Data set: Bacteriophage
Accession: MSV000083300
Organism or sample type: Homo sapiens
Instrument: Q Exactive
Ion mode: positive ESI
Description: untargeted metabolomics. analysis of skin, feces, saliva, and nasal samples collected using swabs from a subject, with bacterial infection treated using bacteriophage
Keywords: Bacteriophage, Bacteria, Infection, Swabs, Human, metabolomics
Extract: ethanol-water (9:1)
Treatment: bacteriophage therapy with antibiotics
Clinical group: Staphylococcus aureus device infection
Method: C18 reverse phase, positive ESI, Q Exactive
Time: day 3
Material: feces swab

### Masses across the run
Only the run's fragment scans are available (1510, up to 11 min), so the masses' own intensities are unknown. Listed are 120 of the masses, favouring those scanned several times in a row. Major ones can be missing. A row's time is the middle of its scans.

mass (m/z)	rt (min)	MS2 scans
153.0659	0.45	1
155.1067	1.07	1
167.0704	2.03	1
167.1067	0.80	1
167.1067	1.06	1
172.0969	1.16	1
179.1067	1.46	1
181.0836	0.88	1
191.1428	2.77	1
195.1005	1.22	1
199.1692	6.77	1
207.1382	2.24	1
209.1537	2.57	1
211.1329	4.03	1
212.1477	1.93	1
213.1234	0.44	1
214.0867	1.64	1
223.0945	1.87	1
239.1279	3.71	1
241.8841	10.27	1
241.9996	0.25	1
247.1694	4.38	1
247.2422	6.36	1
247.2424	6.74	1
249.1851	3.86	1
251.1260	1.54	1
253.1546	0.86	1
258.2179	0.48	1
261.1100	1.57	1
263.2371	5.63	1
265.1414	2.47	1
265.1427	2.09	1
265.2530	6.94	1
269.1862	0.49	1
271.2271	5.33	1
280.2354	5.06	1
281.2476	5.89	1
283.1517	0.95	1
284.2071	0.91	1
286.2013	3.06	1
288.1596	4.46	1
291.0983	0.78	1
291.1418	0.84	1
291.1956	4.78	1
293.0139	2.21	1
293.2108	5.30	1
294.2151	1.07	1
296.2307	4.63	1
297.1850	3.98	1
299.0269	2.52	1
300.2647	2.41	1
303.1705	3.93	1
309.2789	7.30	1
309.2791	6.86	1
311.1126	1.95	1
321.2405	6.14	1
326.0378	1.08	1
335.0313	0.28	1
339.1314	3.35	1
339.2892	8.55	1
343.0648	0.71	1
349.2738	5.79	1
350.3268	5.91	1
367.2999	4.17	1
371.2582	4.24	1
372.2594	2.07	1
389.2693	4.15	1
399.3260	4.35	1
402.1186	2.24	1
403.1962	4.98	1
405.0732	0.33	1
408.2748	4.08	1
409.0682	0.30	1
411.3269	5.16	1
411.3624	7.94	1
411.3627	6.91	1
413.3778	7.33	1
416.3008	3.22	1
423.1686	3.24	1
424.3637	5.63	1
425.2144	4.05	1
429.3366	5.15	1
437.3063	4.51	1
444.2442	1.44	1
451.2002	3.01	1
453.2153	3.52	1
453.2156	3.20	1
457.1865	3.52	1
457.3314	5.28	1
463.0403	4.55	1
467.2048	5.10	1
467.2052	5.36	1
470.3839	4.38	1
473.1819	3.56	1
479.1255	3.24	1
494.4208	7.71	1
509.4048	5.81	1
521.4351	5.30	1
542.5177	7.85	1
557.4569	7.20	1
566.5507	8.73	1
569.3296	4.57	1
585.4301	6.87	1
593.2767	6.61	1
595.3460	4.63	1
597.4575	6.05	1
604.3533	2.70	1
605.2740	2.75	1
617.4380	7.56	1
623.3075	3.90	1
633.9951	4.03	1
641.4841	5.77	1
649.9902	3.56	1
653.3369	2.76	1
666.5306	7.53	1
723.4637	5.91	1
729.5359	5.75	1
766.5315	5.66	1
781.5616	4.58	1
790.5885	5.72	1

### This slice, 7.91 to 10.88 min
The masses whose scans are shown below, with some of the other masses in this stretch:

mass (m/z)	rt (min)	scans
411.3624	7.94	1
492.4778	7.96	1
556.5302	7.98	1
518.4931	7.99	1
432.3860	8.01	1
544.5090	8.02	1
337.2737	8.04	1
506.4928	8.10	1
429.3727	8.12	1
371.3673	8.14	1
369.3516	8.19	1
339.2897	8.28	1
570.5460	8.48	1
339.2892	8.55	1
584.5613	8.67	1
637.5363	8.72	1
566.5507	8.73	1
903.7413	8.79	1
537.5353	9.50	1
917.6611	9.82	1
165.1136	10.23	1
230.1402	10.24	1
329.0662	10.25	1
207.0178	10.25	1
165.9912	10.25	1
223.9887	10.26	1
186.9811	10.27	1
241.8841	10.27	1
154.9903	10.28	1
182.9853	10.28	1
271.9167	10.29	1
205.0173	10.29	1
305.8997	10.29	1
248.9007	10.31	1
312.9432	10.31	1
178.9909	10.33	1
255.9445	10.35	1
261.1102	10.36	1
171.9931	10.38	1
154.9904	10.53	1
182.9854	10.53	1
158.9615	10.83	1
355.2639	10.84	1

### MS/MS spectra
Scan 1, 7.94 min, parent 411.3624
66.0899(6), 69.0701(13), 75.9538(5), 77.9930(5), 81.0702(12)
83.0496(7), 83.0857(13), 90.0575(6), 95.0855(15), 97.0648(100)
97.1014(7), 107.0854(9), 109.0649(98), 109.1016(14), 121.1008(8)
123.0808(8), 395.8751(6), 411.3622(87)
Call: Ion C29H47O+, likely [M+H]+ of C29H46O; structure open. Estimated probability 0.94. Likely class: Steroids and steroid derivatives.
Possible structures for C29H46O [M+H]+ (probability):
Stigmasta-4,22-dien-3-one, CCC(C=CC(C)C1CCC2C3CCC4=CC(=O)CCC4(C)C3CCC12C)C(C)C, p=21%
C=C(CCC(C)C1CCC2C3CCC4=CC(=O)CCC4(C)C3CCC12C)C(C)CC, p=3%
not listed, p=76%
Peak formulas, by exact mass:
69.0701 C5H9+
81.0702 C6H9+
83.0496 C5H7O+
83.0857 C6H11+
95.0855 C7H11+
97.0648 C6H9O+
97.1014 C7H13+
107.0854 C8H11+
109.0649 C7H9O+
109.1016 C8H13+
121.1008 C9H13+
123.0808 C8H11O+
411.3622 C29H47O+ precursor

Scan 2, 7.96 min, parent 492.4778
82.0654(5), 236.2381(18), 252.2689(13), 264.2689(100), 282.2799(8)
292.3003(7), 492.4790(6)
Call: Fragments are those of a ceramide. Mass fits Cer 18:1;O2/14:0, C32H63NO3, as [M+H-H2O]+. Double-bond positions are not determined.
Peak formulas, by exact mass:
82.0654 C5H8N+
236.2381 C16H30N+
252.2689 C17H34N+
264.2689 C18H34N+
282.2799 C18H36NO+
292.3003 C20H38N+
492.4790 C32H62NO2+ precursor

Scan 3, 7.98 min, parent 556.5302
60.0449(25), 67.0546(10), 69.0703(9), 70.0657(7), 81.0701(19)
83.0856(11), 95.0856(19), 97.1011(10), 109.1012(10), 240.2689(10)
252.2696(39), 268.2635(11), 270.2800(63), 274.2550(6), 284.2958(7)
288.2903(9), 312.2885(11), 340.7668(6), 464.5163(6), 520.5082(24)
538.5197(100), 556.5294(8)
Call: Ion C34H70NO4+, likely [M+H]+ of C34H69NO4; structure open. Estimated probability 0.98. Likely class: Sphingolipids.
Peak formulas, by exact mass:
60.0449 C2H6NO+
67.0546 C5H7+
69.0703 C5H9+
70.0657 C4H8N+
81.0701 C6H9+
83.0856 C6H11+
95.0856 C7H11+
97.1011 C7H13+
109.1012 C8H13+
240.2689 C16H34N+
252.2696 C17H34N+
268.2635 C17H34NO+
270.2800 C17H36NO+
284.2958 C18H38NO+
288.2903 C17H38NO2+
520.5082 C34H66NO2+
538.5197 C34H68NO3+
556.5294 C34H70NO4+ precursor

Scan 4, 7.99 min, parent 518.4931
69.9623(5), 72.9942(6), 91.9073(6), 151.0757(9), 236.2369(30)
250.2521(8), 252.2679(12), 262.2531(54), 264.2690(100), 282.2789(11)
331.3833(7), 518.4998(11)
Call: ceramide; Cer 34:2;O2; C34H65NO3; [M+H-H2O]+.
Peak formulas, by exact mass:
151.0757 C9H11O2+
236.2369 C16H30N+
252.2679 C17H34N+
262.2531 C18H32N+
264.2690 C18H34N+
282.2789 C18H36NO+
518.4998 C34H64NO2+ precursor

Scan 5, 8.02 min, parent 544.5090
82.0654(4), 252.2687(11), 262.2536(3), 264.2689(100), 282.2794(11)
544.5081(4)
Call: The fragments point to ceramide: Cer 18:1;O2/18:2, C36H67NO3, [M+H-H2O]+.
Peak formulas, by exact mass:
252.2687 C17H34N+
264.2689 C18H34N+
282.2794 C18H36NO+
544.5081 C36H66NO2+ precursor

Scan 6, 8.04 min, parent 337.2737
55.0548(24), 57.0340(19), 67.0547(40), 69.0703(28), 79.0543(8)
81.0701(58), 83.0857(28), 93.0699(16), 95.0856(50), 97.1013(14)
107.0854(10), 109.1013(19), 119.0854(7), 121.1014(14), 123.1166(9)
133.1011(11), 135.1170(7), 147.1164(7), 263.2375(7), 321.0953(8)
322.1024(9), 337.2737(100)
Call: Lipid MG 18:2 (C21H38O4, [M+H-H2O]+); chains and positions are not fixed. Estimated probability 0.91.
Peak formulas, by exact mass:
55.0548 C4H7+
57.0340 C3H5O+
67.0547 C5H7+
69.0703 C5H9+
79.0543 C6H7+
81.0701 C6H9+
83.0857 C6H11+
93.0699 C7H9+
95.0856 C7H11+
97.1013 C7H13+
107.0854 C8H11+
109.1013 C8H13+
119.0854 C9H11+
121.1014 C9H13+
123.1166 C9H15+
133.1011 C10H13+
135.1170 C10H15+
147.1164 C11H15+
263.2375 C18H31O+
337.2737 C21H37O3+ precursor

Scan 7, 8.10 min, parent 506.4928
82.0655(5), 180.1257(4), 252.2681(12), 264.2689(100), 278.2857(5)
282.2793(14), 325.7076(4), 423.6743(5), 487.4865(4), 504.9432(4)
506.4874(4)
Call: Fragments are those of a ceramide. Mass fits Cer 18:1;O2/15:0, C33H65NO3, as [M+H-H2O]+. Double-bond positions are not determined.
Peak formulas, by exact mass:
82.0655 C5H8N+
252.2681 C17H34N+
264.2689 C18H34N+
282.2793 C18H36NO+

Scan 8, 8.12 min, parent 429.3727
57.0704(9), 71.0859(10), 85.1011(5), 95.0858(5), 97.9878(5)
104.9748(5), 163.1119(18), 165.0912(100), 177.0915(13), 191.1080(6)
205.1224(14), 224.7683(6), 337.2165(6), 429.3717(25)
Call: Ion formula C29H49O2+; adduct and structure open. Estimated probability 0.98. Likely class: Prenol lipids.
Peak formulas, by exact mass:
57.0704 C4H9+
71.0859 C5H11+
85.1011 C6H13+
95.0858 C7H11+
163.1119 C11H15O+
165.0912 C10H13O2+
177.0915 C11H13O2+
205.1224 C13H17O2+
429.3717 C29H49O2+ precursor

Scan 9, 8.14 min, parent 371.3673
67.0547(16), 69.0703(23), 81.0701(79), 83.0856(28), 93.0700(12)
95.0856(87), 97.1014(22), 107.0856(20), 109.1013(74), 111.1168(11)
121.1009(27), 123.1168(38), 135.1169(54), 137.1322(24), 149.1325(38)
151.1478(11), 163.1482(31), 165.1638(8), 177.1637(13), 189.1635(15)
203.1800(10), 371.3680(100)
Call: Ion formula C27H47+; adduct and structure open. Estimated probability 1.00.
Peak formulas, by exact mass:
67.0547 C5H7+
69.0703 C5H9+
81.0701 C6H9+
83.0856 C6H11+
93.0700 C7H9+
95.0856 C7H11+
97.1014 C7H13+
107.0856 C8H11+
109.1013 C8H13+
111.1168 C8H15+
121.1009 C9H13+
123.1168 C9H15+
135.1169 C10H15+
137.1322 C10H17+
149.1325 C11H17+
151.1478 C11H19+
163.1482 C12H19+
165.1638 C12H21+
177.1637 C13H21+
189.1635 C14H21+
203.1800 C15H23+
371.3680 C27H47+ precursor

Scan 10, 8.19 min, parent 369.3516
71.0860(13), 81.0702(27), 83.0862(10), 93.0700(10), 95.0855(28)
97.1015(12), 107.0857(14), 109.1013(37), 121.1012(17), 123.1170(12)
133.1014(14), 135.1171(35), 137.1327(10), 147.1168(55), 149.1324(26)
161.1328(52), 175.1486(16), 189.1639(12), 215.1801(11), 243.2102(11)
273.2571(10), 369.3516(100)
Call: Ion formula C27H45+; adduct and structure open. Estimated probability 1.00. Likely class: Steroids and steroid derivatives.
Peak formulas, by exact mass:
71.0860 C5H11+
81.0702 C6H9+
83.0862 C6H11+
93.0700 C7H9+
95.0855 C7H11+
97.1015 C7H13+
107.0857 C8H11+
109.1013 C8H13+
121.1012 C9H13+
123.1170 C9H15+
133.1014 C10H13+
135.1171 C10H15+
137.1327 C10H17+
147.1168 C11H15+
149.1324 C11H17+
161.1328 C12H17+
175.1486 C13H19+
189.1639 C14H21+
215.1801 C16H23+
243.2102 C18H27+
273.2571 C20H33+
369.3516 C27H45+ precursor

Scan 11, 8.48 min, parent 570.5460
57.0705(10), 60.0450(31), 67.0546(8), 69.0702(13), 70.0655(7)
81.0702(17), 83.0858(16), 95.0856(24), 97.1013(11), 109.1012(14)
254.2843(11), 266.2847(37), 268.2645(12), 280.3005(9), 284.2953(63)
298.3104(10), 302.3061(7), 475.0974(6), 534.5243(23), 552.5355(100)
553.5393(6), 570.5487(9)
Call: Ion C35H72NO4+, likely [M+H]+ of C35H71NO4; structure open. Estimated probability 0.97. Likely class: Sphingolipids.
Peak formulas, by exact mass:
57.0705 C4H9+
60.0450 C2H6NO+
67.0546 C5H7+
69.0702 C5H9+
70.0655 C4H8N+
81.0702 C6H9+
83.0858 C6H11+
95.0856 C7H11+
97.1013 C7H13+
109.1012 C8H13+
254.2843 C17H36N+
266.2847 C18H36N+
268.2645 C17H34NO+
280.3005 C19H38N+
284.2953 C18H38NO+
298.3104 C19H40NO+
302.3061 C18H40NO2+
534.5243 C35H68NO2+
552.5355 C35H70NO3+
570.5487 C35H72NO4+ precursor

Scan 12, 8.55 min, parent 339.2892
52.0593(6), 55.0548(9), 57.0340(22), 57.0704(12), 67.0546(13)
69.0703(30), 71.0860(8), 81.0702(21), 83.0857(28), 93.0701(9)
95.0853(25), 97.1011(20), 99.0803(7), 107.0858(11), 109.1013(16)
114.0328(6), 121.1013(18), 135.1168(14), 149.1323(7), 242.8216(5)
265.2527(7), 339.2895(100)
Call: Ion C21H39O3+, likely [M+H-H2O]+ of C21H40O4; structure open. Estimated probability 0.96. Likely class: Glycerolipids.
Peak formulas, by exact mass:
55.0548 C4H7+
57.0340 C3H5O+
57.0704 C4H9+
67.0546 C5H7+
69.0703 C5H9+
71.0860 C5H11+
81.0702 C6H9+
83.0857 C6H11+
93.0701 C7H9+
95.0853 C7H11+
97.1011 C7H13+
99.0803 C6H11O+
107.0858 C8H11+
109.1013 C8H13+
121.1013 C9H13+
135.1168 C10H15+
149.1323 C11H17+
265.2527 C18H33O+
339.2895 C21H39O3+ precursor

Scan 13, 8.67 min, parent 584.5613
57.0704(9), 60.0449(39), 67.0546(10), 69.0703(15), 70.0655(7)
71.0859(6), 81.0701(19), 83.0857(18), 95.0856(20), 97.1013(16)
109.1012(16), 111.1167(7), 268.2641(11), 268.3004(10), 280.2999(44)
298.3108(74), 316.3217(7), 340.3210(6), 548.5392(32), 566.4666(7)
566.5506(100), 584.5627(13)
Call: Ion C36H74NO4+, likely [M+H]+ of C36H73NO4; structure open. Estimated probability 0.99.
Peak formulas, by exact mass:
57.0704 C4H9+
60.0449 C2H6NO+
67.0546 C5H7+
69.0703 C5H9+
70.0655 C4H8N+
71.0859 C5H11+
81.0701 C6H9+
83.0857 C6H11+
95.0856 C7H11+
97.1013 C7H13+
109.1012 C8H13+
111.1167 C8H15+
268.2641 C17H34NO+
268.3004 C18H38N+
280.2999 C19H38N+
298.3108 C19H40NO+
316.3217 C19H42NO2+
340.3210 C21H42NO2+
548.5392 C36H70NO2+
566.5506 C36H72NO3+
584.5627 C36H74NO4+ precursor

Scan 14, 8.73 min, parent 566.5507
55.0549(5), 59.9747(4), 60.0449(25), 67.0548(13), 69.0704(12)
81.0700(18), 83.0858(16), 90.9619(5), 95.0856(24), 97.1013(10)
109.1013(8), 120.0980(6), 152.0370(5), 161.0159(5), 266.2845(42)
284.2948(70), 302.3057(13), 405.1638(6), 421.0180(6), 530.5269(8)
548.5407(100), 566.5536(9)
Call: Elutes with scan 13, and the two masses fit one molecule, C36H73NO4, as [M+H]+ there and [M+H-H2O]+ here. So this ion is probably C36H72NO3+.
Peak formulas, by exact mass:
55.0549 C4H7+
60.0449 C2H6NO+
67.0548 C5H7+
69.0704 C5H9+
81.0700 C6H9+
83.0858 C6H11+
95.0856 C7H11+
97.1013 C7H13+
109.1013 C8H13+
266.2845 C18H36N+
284.2948 C18H38NO+
302.3057 C18H40NO2+
548.5407 C36H70NO2+
566.5536 C36H72NO3+ precursor

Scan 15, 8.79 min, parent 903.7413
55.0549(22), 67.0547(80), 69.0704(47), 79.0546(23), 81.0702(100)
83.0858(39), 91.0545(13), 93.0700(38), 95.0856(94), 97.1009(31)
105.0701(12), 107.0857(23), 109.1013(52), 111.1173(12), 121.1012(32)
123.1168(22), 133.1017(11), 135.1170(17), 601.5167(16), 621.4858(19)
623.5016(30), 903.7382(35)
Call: Ion C57H100NaO6+, likely [M+Na]+ of C57H100O6; structure open. Estimated probability 0.90. Likely class: Glycerolipids.
Peak formulas, by exact mass:
55.0549 C4H7+
67.0547 C5H7+
69.0704 C5H9+
79.0546 C6H7+
81.0702 C6H9+
83.0858 C6H11+
91.0545 C7H7+
93.0700 C7H9+
95.0856 C7H11+
97.1009 C7H13+
105.0701 C8H9+
107.0857 C8H11+
109.1013 C8H13+
111.1173 C8H15+
121.1012 C9H13+
123.1168 C9H15+
133.1017 C10H13+
135.1170 C10H15+
601.5167 C37H70NaO4+
621.4858 C39H66NaO4+
623.5016 C39H68NaO4+
903.7382 C57H100NaO6+ precursor

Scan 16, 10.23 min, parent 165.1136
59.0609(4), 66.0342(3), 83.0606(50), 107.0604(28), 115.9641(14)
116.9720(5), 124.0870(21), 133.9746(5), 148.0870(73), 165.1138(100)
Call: Ion formula C8H13N4+; adduct and structure open. Estimated probability 1.00.
Peak formulas, by exact mass:
59.0609 C2H7N2+
66.0342 C4H4N+
83.0606 C4H7N2+
107.0604 C6H7N2+
124.0870 C6H10N3+
148.0870 C8H10N3+
165.1138 C8H13N4+ precursor

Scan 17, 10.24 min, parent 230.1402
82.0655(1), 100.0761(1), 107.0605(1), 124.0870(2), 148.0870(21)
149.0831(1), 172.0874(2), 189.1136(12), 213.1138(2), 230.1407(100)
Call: Ion formula C12H16N5+; adduct and structure open. Estimated probability 1.00.
Peak formulas, by exact mass:
82.0655 C5H8N+
107.0605 C6H7N2+
124.0870 C6H10N3+
148.0870 C8H10N3+
172.0874 C10H10N3+
189.1136 C10H13N4+
213.1138 C12H13N4+
230.1407 C12H16N5+ precursor

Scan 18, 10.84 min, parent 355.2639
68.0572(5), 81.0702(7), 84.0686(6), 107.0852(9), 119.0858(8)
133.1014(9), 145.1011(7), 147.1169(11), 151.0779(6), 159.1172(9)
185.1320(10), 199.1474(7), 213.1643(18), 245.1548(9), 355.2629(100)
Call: Ion formula probably C24H35O2+. Estimated probability 0.66.
Peak formulas, by exact mass:
81.0702 C6H9+
107.0852 C8H11+
119.0858 C9H11+
133.1014 C10H13+
145.1011 C11H13+
147.1169 C11H15+
159.1172 C12H15+
185.1320 C14H17+
199.1474 C15H19+
213.1643 C16H21+
355.2629 C24H35O2+ precursor

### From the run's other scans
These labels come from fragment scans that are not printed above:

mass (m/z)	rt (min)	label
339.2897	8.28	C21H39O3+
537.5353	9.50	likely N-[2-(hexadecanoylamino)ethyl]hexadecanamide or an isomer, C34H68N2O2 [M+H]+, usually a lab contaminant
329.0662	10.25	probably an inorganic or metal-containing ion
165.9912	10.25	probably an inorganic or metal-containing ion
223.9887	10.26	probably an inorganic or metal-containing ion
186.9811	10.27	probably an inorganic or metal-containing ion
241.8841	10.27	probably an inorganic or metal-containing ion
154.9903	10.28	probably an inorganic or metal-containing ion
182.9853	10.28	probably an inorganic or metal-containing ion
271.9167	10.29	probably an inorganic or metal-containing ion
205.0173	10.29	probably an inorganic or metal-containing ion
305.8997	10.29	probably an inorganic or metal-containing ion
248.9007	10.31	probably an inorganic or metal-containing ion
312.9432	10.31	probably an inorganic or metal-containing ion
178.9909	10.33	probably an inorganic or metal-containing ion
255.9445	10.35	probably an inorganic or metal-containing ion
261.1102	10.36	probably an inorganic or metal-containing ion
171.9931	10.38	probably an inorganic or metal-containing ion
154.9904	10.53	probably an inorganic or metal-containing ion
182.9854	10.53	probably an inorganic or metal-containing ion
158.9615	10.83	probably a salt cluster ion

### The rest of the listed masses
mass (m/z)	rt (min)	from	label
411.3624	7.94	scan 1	probably C29H46O [M+H]+
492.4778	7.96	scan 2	Cer 18:1;O2/14:0, C32H63NO3 [M+H-H2O]+
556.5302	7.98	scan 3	probably C34H69NO4 [M+H]+
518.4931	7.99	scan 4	Cer 34:2;O2, C34H65NO3 [M+H-H2O]+
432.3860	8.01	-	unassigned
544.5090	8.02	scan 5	Cer 18:1;O2/18:2, C36H67NO3 [M+H-H2O]+
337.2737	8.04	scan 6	MG 18:2, C21H38O4 [M+H-H2O]+
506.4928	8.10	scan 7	Cer 18:1;O2/15:0, C33H65NO3 [M+H-H2O]+
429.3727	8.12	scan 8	C29H49O2+
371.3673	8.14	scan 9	C27H47+
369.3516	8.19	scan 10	C27H45+
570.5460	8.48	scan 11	probably C35H71NO4 [M+H]+
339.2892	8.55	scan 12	probably C21H40O4 [M+H-H2O]+
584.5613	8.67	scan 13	probably C36H73NO4 [M+H]+
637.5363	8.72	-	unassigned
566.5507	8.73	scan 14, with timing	probably [M+H-H2O]+ of the molecule that gives 584.5613 (C36H73NO4)
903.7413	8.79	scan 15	probably C57H100O6 [M+Na]+
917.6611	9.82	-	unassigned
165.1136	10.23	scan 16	C8H13N4+
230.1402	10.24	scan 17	C12H16N5+
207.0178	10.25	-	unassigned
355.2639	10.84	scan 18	tentatively C24H35O2+

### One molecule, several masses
- At 8.67 min, 2 masses probably come from one molecule, C36H73NO4: 584.5613 [M+H]+ and 566.5507 [M+H-H2O]+.